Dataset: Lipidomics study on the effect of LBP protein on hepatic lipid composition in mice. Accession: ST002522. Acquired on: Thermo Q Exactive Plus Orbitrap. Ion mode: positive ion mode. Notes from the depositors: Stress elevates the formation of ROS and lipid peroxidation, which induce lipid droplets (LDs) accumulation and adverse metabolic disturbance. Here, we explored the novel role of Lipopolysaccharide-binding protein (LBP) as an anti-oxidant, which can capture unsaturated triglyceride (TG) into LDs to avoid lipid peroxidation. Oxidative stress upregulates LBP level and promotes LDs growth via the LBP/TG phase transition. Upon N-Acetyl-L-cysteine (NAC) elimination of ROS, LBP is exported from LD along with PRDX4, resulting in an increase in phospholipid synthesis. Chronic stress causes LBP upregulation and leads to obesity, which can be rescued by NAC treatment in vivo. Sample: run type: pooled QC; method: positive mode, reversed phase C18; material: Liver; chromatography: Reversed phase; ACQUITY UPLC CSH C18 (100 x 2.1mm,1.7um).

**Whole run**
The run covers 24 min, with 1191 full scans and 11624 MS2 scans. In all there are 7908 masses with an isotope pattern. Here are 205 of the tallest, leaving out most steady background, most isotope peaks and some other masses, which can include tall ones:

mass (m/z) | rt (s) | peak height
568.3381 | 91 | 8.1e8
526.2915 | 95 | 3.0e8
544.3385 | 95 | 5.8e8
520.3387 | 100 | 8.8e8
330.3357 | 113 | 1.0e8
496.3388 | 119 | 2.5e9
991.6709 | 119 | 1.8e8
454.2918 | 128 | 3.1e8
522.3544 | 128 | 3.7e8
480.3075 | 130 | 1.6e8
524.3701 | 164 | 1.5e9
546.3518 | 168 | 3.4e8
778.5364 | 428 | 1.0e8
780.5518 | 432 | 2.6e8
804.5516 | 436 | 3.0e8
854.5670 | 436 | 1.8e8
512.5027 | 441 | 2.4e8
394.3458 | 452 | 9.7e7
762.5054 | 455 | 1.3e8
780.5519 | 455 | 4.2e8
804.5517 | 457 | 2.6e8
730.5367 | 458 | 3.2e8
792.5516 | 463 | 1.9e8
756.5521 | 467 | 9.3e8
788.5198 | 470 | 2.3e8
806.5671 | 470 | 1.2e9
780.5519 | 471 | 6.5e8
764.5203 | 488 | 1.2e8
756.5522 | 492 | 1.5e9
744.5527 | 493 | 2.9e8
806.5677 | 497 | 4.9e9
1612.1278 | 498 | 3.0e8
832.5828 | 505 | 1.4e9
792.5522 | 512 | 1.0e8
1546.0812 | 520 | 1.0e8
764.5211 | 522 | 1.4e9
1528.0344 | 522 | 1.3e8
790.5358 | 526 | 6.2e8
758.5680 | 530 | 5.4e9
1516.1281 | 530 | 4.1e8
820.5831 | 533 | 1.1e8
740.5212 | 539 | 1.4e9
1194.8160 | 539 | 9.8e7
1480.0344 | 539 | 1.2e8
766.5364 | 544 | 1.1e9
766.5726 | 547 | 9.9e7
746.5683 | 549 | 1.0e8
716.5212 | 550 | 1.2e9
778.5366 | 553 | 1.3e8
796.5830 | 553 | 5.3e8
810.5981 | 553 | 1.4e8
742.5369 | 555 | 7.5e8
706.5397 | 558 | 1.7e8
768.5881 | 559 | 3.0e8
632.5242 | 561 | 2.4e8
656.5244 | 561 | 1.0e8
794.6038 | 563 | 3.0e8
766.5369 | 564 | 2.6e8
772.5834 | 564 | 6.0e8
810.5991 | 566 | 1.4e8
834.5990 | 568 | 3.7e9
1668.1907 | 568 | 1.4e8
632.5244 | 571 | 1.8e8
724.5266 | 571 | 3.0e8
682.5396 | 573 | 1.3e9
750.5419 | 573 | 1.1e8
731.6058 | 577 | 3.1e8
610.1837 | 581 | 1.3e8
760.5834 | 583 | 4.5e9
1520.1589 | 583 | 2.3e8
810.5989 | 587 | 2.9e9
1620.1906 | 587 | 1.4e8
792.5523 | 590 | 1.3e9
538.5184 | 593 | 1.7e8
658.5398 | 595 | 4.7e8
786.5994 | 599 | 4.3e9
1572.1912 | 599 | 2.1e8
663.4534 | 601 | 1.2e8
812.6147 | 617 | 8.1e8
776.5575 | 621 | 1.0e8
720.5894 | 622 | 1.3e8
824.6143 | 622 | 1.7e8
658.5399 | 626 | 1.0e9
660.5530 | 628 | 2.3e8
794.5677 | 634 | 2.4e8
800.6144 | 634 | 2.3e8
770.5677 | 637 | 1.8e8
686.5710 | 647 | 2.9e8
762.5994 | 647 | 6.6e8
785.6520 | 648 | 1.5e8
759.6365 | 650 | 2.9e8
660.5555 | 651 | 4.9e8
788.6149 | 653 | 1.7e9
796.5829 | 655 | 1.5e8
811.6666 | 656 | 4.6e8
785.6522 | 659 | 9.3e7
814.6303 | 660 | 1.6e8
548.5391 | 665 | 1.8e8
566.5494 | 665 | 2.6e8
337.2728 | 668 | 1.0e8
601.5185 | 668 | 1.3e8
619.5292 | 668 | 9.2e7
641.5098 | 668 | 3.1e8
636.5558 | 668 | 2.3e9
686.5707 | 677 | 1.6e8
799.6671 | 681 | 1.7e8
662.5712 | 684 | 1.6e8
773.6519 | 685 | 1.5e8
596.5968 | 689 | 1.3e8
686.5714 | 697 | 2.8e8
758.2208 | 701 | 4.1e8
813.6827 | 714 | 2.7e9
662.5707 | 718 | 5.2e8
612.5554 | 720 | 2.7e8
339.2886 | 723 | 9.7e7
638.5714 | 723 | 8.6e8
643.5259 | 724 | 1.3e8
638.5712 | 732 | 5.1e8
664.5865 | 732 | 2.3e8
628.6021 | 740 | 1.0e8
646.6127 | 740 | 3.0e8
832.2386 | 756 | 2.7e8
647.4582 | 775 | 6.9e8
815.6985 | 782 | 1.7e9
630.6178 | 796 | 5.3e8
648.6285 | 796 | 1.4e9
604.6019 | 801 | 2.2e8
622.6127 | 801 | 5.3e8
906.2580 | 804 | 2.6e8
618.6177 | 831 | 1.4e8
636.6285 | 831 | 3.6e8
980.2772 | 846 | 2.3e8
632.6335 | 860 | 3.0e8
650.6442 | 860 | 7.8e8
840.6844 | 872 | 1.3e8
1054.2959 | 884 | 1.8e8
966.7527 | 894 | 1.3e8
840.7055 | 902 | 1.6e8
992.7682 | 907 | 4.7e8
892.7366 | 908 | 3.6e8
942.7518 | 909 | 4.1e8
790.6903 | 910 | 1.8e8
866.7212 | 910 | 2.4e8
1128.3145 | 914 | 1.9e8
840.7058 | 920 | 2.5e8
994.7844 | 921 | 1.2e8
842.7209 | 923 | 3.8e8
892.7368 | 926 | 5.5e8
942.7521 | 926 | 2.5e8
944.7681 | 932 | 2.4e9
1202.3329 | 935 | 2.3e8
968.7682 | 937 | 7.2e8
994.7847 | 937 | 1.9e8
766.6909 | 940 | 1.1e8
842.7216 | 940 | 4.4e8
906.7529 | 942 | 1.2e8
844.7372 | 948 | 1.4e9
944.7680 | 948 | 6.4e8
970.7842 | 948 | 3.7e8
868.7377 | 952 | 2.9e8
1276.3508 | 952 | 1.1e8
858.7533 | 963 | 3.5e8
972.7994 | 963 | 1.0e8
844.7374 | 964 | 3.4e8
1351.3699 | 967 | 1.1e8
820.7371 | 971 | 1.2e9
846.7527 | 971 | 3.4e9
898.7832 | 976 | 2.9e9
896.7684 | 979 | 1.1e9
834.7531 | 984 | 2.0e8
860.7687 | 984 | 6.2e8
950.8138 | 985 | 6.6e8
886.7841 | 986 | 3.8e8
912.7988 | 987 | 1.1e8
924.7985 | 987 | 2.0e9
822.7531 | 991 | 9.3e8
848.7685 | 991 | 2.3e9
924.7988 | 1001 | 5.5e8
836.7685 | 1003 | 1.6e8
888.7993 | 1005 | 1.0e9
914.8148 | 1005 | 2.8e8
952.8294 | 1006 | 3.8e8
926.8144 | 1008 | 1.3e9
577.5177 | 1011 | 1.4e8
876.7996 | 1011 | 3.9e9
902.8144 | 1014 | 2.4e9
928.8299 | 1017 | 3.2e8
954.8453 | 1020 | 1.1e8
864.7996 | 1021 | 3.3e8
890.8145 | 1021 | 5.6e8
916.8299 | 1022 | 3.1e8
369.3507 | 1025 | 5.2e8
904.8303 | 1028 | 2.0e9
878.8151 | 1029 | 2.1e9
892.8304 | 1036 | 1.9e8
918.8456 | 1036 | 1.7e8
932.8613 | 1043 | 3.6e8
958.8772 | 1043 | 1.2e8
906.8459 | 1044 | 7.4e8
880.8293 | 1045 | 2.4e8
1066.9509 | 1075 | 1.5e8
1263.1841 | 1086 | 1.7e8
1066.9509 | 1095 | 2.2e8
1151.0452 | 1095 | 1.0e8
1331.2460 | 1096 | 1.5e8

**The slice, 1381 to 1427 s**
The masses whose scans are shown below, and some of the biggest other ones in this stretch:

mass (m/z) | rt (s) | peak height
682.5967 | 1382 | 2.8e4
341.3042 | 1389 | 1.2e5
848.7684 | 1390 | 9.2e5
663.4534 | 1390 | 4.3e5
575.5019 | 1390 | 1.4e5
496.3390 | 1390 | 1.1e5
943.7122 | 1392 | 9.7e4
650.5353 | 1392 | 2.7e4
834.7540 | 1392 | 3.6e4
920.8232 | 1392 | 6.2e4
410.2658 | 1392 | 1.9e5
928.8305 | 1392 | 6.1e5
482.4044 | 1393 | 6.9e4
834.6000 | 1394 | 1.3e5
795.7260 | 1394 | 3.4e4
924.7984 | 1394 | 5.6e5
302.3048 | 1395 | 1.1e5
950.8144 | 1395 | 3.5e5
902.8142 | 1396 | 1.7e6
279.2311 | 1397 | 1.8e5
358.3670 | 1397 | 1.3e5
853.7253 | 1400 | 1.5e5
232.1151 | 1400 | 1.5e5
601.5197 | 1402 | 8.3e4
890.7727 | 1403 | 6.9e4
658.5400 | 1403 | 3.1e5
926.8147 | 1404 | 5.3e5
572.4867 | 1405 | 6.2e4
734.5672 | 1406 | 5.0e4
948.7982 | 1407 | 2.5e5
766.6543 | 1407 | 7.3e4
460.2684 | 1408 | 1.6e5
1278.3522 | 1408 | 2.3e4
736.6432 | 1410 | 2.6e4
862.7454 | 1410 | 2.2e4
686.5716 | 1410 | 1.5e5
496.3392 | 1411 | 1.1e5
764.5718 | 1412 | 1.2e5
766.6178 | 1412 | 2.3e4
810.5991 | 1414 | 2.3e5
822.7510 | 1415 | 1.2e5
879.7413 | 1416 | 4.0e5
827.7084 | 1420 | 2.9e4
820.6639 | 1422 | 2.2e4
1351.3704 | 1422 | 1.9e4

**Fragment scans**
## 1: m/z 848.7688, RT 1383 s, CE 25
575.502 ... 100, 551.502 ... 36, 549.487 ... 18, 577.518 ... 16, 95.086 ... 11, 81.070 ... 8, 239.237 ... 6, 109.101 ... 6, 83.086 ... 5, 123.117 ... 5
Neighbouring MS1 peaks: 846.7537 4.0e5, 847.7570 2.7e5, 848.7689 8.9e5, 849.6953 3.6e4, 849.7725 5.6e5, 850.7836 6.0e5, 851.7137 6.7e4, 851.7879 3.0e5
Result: Lipid: TG 50:2 (C53H98O6, [M+NH4]+).
Assigned peaks: m/z 577.518 C37H69O4+; m/z 575.502 C37H67O4+; m/z 551.502 C35H67O4+; m/z 549.487 C35H65O4+; m/z 239.237 C16H31O+; m/z 123.117 C9H15+; m/z 109.101 C8H13+; m/z 95.086 C7H11+; m/z 83.086 C6H11+; m/z 81.070 C6H9+

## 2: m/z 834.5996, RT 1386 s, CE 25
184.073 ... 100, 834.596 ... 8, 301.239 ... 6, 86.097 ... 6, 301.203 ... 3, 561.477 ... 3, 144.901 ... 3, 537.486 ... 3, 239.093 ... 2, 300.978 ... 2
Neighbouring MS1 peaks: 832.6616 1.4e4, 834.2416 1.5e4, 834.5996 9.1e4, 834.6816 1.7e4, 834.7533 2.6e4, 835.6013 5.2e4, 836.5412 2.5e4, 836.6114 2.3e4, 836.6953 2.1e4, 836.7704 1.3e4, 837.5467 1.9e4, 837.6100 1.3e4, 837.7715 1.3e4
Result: phosphatidylcholine; PC 40:6; C48H84NO8P; [M+H]+. Only the total of carbons and double bonds is known.
Assigned peaks: m/z 834.596 C48H85NO8P+ precursor; m/z 301.239 C17H33O4+; m/z 184.073 C5H15NO4P+; m/z 86.097 C5H12N+

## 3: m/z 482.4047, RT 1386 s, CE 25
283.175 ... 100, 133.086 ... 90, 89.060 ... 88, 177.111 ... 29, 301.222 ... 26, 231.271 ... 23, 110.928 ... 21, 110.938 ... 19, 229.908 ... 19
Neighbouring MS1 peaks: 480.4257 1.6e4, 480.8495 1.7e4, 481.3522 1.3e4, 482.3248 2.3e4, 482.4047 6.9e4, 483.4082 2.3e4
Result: Tentatively CCCCCCCCCCCCCOCCOCCOCCOCCOCCOCCO or a related isomer (C25H52O7, [M+NH4]+). Class: Organooxygen compounds.
Ranked candidates for C25H52O7 [M+NH4]+: CCCCCCCCCCCCCOCCOCCOCCOCCOCCOCCO, p=0.31; none of these, p=0.69
Assigned peaks: m/z 283.175 C12H27O7+

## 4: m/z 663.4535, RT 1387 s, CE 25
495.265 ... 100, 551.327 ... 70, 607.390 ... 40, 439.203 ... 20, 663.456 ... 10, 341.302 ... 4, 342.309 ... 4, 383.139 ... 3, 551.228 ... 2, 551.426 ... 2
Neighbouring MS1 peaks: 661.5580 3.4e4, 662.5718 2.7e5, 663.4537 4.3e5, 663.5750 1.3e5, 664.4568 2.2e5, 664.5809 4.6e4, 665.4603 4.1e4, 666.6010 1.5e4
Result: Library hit: Tris(2,4-di-tert-butylphenyl)phosphate; C42H63O4P; [M+H]+; CC(C)(C)c1ccc(OP(=O)(Oc2ccc(C(C)(C)C)cc2C(C)(C)C)Oc2ccc(C(C)(C)C)cc2C(C)(C)C)c(C(C)(C)C)c1.
Assigned peaks: m/z 663.456 C42H64O4P+ precursor; m/z 607.390 C38H56O4P+ (loss of C4H8); m/z 551.327 C34H48O4P+; m/z 495.265 C30H40O4P+; m/z 439.203 C26H32O4P+

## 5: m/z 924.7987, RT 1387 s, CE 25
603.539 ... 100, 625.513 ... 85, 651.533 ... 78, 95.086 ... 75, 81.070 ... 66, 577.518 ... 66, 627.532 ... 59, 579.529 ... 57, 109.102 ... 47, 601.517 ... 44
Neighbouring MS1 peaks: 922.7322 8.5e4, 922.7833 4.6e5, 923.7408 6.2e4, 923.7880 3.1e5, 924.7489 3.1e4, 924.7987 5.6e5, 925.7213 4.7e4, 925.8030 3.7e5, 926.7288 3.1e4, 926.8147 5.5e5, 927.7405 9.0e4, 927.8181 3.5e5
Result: The ion is C59H106NO6+. Class: Glycerolipids.
Assigned peaks: m/z 577.518 C37H69O4+; m/z 109.102 C8H13+; m/z 95.086 C7H11+; m/z 81.070 C6H9+

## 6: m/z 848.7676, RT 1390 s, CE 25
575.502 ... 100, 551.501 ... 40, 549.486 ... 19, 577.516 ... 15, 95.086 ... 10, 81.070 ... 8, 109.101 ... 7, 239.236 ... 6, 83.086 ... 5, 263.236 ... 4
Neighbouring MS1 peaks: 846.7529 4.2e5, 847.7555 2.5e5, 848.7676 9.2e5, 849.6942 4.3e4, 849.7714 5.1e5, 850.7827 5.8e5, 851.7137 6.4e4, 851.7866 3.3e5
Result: Level 3: TG 50:2 | C53H98O6 | [M+NH4]+. Only the total of carbons and double bonds is known.
Assigned peaks: m/z 109.101 C8H13+; m/z 95.086 C7H11+; m/z 83.086 C6H11+; m/z 81.070 C6H9+

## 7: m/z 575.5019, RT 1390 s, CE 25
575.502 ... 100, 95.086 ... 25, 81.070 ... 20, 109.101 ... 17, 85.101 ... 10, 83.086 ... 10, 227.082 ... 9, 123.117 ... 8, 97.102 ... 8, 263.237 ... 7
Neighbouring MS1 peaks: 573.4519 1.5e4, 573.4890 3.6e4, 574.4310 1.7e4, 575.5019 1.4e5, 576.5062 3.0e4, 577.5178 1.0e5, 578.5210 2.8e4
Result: Likely formula C37H68O5 ([M+H-H2O]+, ion C37H67O4+). Class: Glycerolipids. A better scan would help confirm this.
Assigned peaks: m/z 575.502 C37H67O4+ precursor; m/z 263.237 C18H31O+; m/z 123.117 C9H15+; m/z 109.101 C8H13+; m/z 97.102 C7H13+; m/z 95.086 C7H11+; m/z 85.101 C6H13+; m/z 83.086 C6H11+; m/z 81.070 C6H9+

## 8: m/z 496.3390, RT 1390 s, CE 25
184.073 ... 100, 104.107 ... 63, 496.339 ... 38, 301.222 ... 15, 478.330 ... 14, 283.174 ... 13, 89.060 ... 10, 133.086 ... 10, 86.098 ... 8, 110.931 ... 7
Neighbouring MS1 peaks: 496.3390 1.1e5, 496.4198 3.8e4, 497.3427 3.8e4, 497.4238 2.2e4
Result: LPC 16:0, C24H50NO7P, [M+H]+; lysophosphatidylcholine by its class-specific fragments.
Assigned peaks: m/z 496.339 C24H51NO7P+ precursor; m/z 478.330 C24H49NO6P+ (loss of H2O); m/z 184.073 C5H15NO4P+; m/z 104.107 C5H14NO+; m/z 86.098 C5H12N+

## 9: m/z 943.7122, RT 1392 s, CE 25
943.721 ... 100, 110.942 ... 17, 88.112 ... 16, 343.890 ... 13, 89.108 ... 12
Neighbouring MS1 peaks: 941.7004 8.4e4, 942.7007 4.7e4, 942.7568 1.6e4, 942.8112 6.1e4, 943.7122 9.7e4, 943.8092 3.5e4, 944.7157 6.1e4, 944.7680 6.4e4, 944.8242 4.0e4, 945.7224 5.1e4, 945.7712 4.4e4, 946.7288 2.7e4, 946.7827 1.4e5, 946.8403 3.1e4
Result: Tentative composition C59H100KO6+. Another ion of the same compound would help confirm this.

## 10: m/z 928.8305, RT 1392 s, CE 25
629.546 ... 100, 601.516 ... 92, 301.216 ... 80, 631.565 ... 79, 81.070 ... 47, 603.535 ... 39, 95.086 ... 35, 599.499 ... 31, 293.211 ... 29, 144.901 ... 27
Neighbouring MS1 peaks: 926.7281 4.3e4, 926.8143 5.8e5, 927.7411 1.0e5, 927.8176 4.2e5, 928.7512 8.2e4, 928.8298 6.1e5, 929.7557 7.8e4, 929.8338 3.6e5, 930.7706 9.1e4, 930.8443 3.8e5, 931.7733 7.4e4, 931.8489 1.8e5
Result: The ion is C59H110NO6+.

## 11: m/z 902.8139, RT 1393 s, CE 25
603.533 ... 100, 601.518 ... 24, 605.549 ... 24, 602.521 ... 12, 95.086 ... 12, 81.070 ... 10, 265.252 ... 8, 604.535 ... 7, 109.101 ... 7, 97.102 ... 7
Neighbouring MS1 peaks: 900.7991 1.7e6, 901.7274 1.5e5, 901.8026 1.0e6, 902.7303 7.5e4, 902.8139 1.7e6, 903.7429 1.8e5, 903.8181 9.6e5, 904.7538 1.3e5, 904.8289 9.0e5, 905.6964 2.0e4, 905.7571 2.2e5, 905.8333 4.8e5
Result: Lipid: TG 54:3 (C57H104O6, [M+NH4]+).
Assigned peaks: m/z 605.549 C39H73O4+; m/z 601.518 C39H69O4+; m/z 109.101 C8H13+; m/z 97.102 C7H13+; m/z 95.086 C7H11+; m/z 81.070 C6H9+

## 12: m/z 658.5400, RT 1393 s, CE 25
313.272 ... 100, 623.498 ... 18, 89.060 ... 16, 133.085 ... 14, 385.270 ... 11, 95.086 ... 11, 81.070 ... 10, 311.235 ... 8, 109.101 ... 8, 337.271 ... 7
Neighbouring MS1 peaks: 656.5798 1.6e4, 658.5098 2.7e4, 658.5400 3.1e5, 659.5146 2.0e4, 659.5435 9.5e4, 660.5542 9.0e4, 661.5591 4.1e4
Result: The ion is C41H72NO5+. A better scan would help confirm this.

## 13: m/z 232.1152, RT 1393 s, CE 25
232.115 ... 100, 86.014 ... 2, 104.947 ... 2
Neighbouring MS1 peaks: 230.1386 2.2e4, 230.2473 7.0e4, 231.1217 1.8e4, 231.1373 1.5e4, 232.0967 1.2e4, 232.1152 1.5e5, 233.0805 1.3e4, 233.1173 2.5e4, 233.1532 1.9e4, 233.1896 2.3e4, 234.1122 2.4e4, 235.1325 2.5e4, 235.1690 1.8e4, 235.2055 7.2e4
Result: Tentative composition C8H19NNaO5+. Another ion of the same compound would help confirm this.

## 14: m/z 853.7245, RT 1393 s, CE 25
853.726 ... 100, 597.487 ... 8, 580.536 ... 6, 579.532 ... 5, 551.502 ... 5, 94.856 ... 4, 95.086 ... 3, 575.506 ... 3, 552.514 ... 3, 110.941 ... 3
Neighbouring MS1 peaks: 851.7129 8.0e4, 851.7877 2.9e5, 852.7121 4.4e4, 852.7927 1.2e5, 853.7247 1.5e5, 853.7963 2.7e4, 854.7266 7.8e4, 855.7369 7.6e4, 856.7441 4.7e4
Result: Tentative composition C53H98NaO6+.
Assigned peaks: m/z 853.726 C53H98NaO6+ precursor; m/z 597.487 C37H66NaO4+; m/z 579.532 C35H72NaO4+; m/z 575.506 C37H67O4+; m/z 551.502 C33H68NaO4+; m/z 95.086 C7H11+

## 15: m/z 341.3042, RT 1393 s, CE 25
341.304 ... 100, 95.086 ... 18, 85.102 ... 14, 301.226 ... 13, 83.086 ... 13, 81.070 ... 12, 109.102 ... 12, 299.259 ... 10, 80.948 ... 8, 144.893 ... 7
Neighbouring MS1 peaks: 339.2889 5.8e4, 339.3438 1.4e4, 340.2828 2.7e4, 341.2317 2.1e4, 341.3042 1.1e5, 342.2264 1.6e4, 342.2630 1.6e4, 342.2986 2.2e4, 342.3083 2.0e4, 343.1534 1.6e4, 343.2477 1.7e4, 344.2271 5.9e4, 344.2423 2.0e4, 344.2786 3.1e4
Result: The ion is C21H41O3+.
Ranked candidates for C21H40O3 [M+H]+: Glycidyl stearate, CCCCCCCCCCCCCCCCCC(=O)OCC1CO1, p=0.16; [(Z)-octadec-9-enyl] 2-hydroxypropanoate, CCCCCCCCC=CCCCCCCCCOC(=O)C(C)O, p=0.03; none of these, p=0.81
Assigned peaks: m/z 341.304 C21H41O3+ precursor; m/z 299.259 C18H35O3+ (loss of C3H6); m/z 109.102 C8H13+; m/z 95.086 C7H11+; m/z 85.102 C6H13+; m/z 83.086 C6H11+; m/z 81.070 C6H9+

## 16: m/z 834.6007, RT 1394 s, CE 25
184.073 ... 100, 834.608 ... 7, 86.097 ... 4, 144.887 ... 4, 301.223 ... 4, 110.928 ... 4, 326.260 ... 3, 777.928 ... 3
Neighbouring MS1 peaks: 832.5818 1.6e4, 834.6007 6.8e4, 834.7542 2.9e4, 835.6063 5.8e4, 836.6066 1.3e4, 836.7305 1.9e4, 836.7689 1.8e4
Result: Lipid: PC 40:6 (C48H84NO8P, [M+H]+). Only the total of carbons and double bonds is known.
Assigned peaks: m/z 834.608 C48H85NO8P+ precursor; m/z 184.073 C5H15NO4P+; m/z 86.097 C5H12N+

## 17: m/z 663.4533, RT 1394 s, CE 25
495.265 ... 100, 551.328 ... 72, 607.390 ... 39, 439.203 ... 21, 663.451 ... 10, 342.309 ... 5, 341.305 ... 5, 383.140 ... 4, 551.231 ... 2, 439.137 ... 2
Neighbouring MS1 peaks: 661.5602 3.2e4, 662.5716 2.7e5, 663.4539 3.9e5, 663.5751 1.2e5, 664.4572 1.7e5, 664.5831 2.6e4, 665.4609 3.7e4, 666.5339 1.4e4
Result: [M+H]+, C42H63O4P, CC(C)(C)c1ccc(OP(=O)(Oc2ccc(C(C)(C)C)cc2C(C)(C)C)Oc2ccc(C(C)(C)C)cc2C(C)(C)C)c(C(C)(C)C)c1, Tris(2,4-di-tert-butylphenyl)phosphate [level 2].
Assigned peaks: m/z 663.451 C42H64O4P+ precursor; m/z 607.390 C38H56O4P+ (loss of C4H8); m/z 551.328 C34H48O4P+; m/z 495.265 C30H40O4P+; m/z 439.203 C26H32O4P+; m/z 383.140 C22H24O4P+

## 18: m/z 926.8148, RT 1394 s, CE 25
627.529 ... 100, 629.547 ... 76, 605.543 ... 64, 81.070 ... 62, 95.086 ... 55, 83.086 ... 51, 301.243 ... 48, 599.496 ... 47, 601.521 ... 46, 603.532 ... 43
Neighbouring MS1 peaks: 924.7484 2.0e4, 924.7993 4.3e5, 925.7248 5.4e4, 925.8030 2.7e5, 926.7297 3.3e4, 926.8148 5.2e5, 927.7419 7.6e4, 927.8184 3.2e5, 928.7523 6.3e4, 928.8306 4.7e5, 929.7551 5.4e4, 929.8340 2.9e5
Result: The ion is C59H108NO6+.

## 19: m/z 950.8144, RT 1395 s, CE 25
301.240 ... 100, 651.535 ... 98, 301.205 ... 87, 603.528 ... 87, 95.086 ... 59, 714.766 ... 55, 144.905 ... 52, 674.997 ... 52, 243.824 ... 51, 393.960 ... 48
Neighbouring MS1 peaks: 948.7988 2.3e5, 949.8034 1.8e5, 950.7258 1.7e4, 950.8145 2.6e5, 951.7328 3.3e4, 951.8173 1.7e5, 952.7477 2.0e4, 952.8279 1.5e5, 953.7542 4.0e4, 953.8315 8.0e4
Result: The ion is C59H109NNaO6+. Another ion of the same compound would help confirm this.

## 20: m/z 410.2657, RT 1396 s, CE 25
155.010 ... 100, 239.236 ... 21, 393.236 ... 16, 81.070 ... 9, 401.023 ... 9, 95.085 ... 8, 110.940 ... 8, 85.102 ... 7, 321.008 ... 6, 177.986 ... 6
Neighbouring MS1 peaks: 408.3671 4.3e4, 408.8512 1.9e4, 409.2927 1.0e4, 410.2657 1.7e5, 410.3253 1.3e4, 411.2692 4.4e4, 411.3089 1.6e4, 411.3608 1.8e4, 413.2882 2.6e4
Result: Tentative composition C19H41NO6P+. A better scan would help confirm this.
Assigned peaks: m/z 155.010 C3H8O5P+; m/z 95.085 C7H11+; m/z 85.102 C6H13+; m/z 81.070 C6H9+

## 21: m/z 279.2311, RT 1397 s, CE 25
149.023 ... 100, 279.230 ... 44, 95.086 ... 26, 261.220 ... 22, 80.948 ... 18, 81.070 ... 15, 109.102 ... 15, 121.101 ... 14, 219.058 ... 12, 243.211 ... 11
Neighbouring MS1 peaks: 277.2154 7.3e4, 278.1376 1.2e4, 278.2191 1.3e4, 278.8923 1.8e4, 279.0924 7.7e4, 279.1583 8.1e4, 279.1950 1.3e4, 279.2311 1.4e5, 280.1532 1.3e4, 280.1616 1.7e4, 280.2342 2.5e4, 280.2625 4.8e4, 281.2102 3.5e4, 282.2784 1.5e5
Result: The ion is C18H31O2+. The spectrum may be mixed.

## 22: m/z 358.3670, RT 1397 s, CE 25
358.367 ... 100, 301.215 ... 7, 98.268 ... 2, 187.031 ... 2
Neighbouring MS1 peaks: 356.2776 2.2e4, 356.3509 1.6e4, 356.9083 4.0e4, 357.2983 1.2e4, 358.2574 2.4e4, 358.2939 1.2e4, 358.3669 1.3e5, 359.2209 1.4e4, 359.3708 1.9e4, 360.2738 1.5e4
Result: Tentative composition C22H48NO2+. A better scan would help confirm this.

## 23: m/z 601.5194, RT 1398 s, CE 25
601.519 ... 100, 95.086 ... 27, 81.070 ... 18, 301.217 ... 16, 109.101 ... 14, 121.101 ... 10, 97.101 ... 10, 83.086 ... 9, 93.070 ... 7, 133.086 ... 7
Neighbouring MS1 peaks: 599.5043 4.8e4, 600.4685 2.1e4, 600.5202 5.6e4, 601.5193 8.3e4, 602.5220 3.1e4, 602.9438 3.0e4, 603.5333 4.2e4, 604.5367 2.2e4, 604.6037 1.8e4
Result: By mass alone: 121.101 C9H13+, 109.101 C8H13+, 97.101 C7H13+, 95.086 C7H11+, 93.070 C7H9+, 83.086 C6H11+, 81.070 C6H9+.

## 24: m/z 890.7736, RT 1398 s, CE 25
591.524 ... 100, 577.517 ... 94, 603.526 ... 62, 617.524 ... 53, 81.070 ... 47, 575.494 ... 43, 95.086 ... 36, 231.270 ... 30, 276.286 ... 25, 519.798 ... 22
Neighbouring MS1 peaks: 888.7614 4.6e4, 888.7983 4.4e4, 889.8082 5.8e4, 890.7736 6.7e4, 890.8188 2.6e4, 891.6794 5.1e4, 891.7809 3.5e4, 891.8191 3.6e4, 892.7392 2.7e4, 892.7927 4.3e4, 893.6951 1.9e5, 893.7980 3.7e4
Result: By mass alone: 95.086 C7H11+, 81.070 C6H9+.

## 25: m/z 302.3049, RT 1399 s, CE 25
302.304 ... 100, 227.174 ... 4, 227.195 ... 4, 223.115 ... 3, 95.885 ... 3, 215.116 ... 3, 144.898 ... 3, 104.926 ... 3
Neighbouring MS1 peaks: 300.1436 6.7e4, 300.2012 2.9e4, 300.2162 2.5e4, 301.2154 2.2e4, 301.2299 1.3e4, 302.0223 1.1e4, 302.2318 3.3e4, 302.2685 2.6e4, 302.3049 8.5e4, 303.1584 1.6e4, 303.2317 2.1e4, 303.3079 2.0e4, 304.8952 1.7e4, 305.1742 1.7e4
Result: Tentative composition C18H40NO2+.

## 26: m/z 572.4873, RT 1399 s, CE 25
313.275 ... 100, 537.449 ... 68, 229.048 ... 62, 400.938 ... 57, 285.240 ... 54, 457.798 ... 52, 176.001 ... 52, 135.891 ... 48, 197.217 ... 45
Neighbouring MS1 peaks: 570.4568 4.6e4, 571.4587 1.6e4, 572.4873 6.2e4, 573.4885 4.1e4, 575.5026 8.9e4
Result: Tentative composition C33H66NO6+.

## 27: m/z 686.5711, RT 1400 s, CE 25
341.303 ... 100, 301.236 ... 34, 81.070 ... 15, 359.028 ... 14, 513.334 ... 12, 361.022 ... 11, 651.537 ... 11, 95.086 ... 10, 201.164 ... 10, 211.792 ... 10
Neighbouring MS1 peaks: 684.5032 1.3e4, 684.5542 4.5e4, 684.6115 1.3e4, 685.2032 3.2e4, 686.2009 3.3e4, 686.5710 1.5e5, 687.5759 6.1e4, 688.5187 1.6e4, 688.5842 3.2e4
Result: The ion is C43H76NO5+. A better scan would help confirm this.

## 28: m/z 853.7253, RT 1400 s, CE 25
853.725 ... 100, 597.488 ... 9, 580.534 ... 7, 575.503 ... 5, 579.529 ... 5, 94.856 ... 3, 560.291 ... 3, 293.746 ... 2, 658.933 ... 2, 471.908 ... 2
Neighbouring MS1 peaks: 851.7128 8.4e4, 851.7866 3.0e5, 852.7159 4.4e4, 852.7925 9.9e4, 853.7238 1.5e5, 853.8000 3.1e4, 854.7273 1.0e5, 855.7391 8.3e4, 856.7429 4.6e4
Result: Tentative composition C53H98NaO6+. A better scan would help confirm this.

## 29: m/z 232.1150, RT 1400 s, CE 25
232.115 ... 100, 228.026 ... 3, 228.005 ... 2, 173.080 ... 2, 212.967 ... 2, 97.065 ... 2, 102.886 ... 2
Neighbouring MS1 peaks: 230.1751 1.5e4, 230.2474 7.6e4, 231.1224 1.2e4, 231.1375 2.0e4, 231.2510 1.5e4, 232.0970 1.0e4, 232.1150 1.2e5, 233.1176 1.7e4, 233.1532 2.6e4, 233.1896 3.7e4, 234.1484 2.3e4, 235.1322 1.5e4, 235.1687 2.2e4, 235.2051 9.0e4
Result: Tentative composition C8H19NNaO5+. Another ion of the same compound would help confirm this.

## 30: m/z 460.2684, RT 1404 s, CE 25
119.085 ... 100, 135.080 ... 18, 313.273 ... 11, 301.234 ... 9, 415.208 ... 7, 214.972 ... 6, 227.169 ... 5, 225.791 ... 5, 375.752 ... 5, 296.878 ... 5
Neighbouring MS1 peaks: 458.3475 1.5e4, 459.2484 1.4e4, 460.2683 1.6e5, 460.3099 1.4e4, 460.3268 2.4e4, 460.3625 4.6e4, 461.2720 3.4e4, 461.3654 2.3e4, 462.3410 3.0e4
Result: Tentative composition C26H38NO6+. A better scan would help confirm this.
Assigned peaks: m/z 135.080 C9H11O+; m/z 119.085 C9H11+

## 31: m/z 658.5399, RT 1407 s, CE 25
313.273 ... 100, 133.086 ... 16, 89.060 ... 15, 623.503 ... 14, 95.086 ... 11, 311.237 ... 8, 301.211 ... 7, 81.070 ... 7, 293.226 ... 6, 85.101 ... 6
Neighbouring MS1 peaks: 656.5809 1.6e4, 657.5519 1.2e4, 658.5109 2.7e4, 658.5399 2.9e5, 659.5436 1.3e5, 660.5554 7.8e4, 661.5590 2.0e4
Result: Likely formula C41H68O5 ([M+NH4]+, ion C41H72NO5+). Class: Glycerolipids.
Assigned peaks: m/z 623.503 C41H67O4+ (loss of H2O + NH3); m/z 313.273 C19H37O3+; m/z 311.237 C22H31O+; m/z 293.226 C22H29+; m/z 95.086 C7H11+; m/z 85.101 C6H13+; m/z 81.070 C6H9+

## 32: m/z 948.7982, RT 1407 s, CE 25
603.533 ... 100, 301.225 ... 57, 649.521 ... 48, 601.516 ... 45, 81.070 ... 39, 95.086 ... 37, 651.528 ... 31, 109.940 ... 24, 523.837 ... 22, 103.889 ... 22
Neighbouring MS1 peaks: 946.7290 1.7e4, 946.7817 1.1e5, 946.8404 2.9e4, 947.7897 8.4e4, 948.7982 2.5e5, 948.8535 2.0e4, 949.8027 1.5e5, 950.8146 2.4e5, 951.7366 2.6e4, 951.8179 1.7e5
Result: The ion is C61H106NO6+.

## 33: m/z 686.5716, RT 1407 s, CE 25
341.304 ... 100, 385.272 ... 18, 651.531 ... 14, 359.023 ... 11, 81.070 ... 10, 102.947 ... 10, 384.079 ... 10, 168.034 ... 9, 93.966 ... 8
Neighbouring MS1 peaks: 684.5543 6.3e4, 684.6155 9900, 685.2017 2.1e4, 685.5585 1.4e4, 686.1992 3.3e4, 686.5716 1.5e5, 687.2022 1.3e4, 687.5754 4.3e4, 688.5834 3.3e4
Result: Likely formula C43H72O5 ([M+NH4]+, ion C43H76NO5+). Class: Glycerolipids.
Assigned peaks: m/z 341.304 C21H41O3+; m/z 81.070 C6H9+

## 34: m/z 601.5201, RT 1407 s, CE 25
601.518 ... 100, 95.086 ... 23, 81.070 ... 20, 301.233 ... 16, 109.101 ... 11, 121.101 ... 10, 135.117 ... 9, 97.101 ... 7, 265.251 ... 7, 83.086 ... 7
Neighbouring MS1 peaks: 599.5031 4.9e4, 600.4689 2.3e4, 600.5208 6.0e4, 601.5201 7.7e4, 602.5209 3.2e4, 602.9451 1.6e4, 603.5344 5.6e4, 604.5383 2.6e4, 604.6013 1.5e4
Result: Likely formula C39H70O5 ([M+H-H2O]+, ion C39H69O4+). Class: Glycerolipids.
Assigned peaks: m/z 601.518 C39H69O4+ precursor; m/z 135.117 C10H15+; m/z 121.101 C9H13+; m/z 109.101 C8H13+; m/z 97.101 C7H13+; m/z 95.086 C7H11+; m/z 83.086 C6H11+; m/z 81.070 C6H9+

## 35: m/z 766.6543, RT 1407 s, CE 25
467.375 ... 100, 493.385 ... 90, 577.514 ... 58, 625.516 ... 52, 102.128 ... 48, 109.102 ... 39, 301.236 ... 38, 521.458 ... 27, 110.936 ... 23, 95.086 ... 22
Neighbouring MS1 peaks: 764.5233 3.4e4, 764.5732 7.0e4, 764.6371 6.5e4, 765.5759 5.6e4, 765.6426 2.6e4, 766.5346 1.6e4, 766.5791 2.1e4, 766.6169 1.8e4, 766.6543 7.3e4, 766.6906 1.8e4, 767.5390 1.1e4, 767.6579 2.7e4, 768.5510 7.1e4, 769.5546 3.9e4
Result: Tentative composition C46H88NO7+. The spectrum may be mixed.

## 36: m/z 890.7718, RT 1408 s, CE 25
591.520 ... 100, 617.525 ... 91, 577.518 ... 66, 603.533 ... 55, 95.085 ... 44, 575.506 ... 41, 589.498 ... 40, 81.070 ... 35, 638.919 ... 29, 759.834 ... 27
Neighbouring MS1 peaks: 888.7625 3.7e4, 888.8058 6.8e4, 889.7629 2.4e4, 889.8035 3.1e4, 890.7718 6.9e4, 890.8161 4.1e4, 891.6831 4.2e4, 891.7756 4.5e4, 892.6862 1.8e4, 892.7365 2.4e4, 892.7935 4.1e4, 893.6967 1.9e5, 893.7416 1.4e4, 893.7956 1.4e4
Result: By mass alone: 95.085 C7H11+, 81.070 C6H9+.

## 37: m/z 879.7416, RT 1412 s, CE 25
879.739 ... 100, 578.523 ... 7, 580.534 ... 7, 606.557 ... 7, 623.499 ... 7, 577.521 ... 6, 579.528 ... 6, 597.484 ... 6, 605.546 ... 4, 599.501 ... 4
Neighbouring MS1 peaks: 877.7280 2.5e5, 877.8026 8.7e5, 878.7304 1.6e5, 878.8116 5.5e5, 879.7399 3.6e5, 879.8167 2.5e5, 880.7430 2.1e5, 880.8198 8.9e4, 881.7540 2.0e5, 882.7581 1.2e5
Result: Likely formula C55H100O6 ([M+Na]+, ion C55H100NaO6+). Class: Glycerolipids. A better scan would help confirm this.
Assigned peaks: m/z 879.739 C55H100NaO6+ precursor; m/z 599.501 C37H68NaO4+; m/z 597.484 C37H66NaO4+; m/z 577.521 C37H69O4+

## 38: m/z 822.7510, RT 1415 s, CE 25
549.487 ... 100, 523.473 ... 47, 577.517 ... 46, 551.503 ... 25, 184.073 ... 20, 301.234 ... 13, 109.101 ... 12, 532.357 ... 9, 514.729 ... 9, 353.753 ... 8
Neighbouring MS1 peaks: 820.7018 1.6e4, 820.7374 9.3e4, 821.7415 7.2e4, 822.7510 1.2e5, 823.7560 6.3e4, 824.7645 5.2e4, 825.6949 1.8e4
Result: triacylglycerol; TG 48:1; C51H96O6; [M+NH4]+.
Assigned peaks: m/z 551.503 C35H67O4+; m/z 549.487 C35H65O4+; m/z 523.473 C33H63O4+; m/z 109.101 C8H13+

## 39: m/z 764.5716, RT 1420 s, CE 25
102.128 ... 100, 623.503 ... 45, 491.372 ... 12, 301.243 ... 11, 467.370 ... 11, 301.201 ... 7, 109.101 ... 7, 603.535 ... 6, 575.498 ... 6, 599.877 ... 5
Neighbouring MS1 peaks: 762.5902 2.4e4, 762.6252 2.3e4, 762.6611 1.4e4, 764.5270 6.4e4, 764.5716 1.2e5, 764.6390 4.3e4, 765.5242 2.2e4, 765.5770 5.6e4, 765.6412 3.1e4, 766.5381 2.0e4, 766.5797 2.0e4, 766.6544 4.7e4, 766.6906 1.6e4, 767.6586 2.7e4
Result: By mass alone: 109.101 C8H13+, 102.128 C6H16N+.

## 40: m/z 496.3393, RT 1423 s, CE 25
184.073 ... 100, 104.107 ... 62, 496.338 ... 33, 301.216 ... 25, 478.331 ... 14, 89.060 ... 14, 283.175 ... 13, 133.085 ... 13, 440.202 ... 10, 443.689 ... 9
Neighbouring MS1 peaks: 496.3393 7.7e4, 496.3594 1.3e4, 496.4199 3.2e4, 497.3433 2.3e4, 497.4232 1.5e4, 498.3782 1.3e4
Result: LPC 16:0, C24H50NO7P, [M+H]+; lysophosphatidylcholine by its class-specific fragments.
Assigned peaks: m/z 496.338 C24H51NO7P+ precursor; m/z 478.331 C24H49NO6P+ (loss of H2O); m/z 104.107 C5H14NO+

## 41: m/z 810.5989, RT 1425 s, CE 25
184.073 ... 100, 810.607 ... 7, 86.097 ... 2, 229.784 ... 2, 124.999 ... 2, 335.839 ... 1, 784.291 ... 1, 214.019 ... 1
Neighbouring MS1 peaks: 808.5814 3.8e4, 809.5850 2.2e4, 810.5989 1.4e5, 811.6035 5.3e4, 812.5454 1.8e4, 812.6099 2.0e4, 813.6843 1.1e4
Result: Fragments are those of a phosphatidylcholine. Mass fits PC 38:4, C46H84NO8P, as [M+H]+.
Assigned peaks: m/z 810.607 C46H85NO8P+ precursor; m/z 184.073 C5H15NO4P+

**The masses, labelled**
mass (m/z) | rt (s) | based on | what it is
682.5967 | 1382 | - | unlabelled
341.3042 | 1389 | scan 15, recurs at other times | C21H41O3+ (perhaps background, or a peak's tail)
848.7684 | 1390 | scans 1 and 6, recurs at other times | TG 50:2, C53H98O6 [M+NH4]+ (perhaps background, or a peak's tail)
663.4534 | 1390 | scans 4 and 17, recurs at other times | putatively Tris(2,4-di-tert-butylphenyl)phosphate, C42H63O4P [M+H]+, usually a lab contaminant (perhaps background, or a peak's tail)
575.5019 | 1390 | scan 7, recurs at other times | probably C37H68O5 [M+H-H2O]+ (perhaps background, or a peak's tail)
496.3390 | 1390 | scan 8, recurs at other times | LPC 16:0, C24H50NO7P [M+H]+ (perhaps background, or a peak's tail)
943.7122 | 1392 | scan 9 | tentatively C59H100KO6+
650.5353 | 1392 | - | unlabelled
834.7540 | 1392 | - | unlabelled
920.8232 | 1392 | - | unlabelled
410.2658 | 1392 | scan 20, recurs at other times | tentatively C19H41NO6P+ (perhaps background, or a peak's tail)
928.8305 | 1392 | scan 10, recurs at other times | probably C59H110NO6+ (perhaps background, or a peak's tail)
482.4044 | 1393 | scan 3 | tentatively CCCCCCCCCCCCCOCCOCCOCCOCCOCCOCCO or an isomer, C25H52O7 [M+NH4]+, usually a lab contaminant
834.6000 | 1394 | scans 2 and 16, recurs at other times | PC 40:6, C48H84NO8P [M+H]+ (perhaps background, or a peak's tail)
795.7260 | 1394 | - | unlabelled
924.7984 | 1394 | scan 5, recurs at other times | C59H106NO6+ (perhaps background, or a peak's tail)
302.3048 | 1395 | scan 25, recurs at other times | tentatively C18H40NO2+ (perhaps background, or a peak's tail)
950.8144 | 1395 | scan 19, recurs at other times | probably C59H109NNaO6+ (perhaps background, or a peak's tail)
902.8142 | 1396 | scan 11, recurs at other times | TG 54:3, C57H104O6 [M+NH4]+ (perhaps background, or a peak's tail)
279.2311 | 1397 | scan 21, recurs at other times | probably C18H31O2+ (the spectrum may be mixed) (perhaps background, or a peak's tail)
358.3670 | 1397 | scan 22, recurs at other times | tentatively C22H48NO2+ (perhaps background, or a peak's tail)
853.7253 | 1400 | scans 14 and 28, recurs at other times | tentatively C53H98NaO6+ (perhaps background, or a peak's tail)
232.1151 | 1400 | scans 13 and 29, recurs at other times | tentatively C8H19NNaO5+ (perhaps background, or a peak's tail)
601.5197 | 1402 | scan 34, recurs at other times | probably C39H70O5 [M+H-H2O]+ (perhaps background, or a peak's tail)
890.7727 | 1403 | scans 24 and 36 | unlabelled
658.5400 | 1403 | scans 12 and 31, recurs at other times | probably C41H68O5 [M+NH4]+ (perhaps background, or a peak's tail)
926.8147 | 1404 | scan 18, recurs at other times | probably C59H108NO6+ (perhaps background, or a peak's tail)
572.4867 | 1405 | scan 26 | tentatively C33H66NO6+
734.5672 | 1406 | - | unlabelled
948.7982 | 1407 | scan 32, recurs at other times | probably C61H106NO6+ (perhaps background, or a peak's tail)
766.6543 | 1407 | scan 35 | tentatively C46H88NO7+ (the spectrum may be mixed)
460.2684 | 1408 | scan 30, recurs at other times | tentatively C26H38NO6+ (perhaps background, or a peak's tail)
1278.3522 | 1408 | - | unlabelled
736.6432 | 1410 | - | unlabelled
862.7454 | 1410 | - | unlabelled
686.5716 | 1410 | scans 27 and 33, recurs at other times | probably C43H72O5 [M+NH4]+ (perhaps background, or a peak's tail)
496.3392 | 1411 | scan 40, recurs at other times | LPC 16:0, C24H50NO7P [M+H]+ (perhaps background, or a peak's tail)
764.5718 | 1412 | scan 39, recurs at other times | unlabelled (perhaps background, or a peak's tail)
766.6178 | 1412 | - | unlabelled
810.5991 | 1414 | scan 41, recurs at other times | PC 38:4, C46H84NO8P [M+H]+ (perhaps background, or a peak's tail)
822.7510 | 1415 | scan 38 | TG 48:1, C51H96O6 [M+NH4]+
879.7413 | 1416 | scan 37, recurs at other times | probably C55H100O6 [M+Na]+ (perhaps background, or a peak's tail)
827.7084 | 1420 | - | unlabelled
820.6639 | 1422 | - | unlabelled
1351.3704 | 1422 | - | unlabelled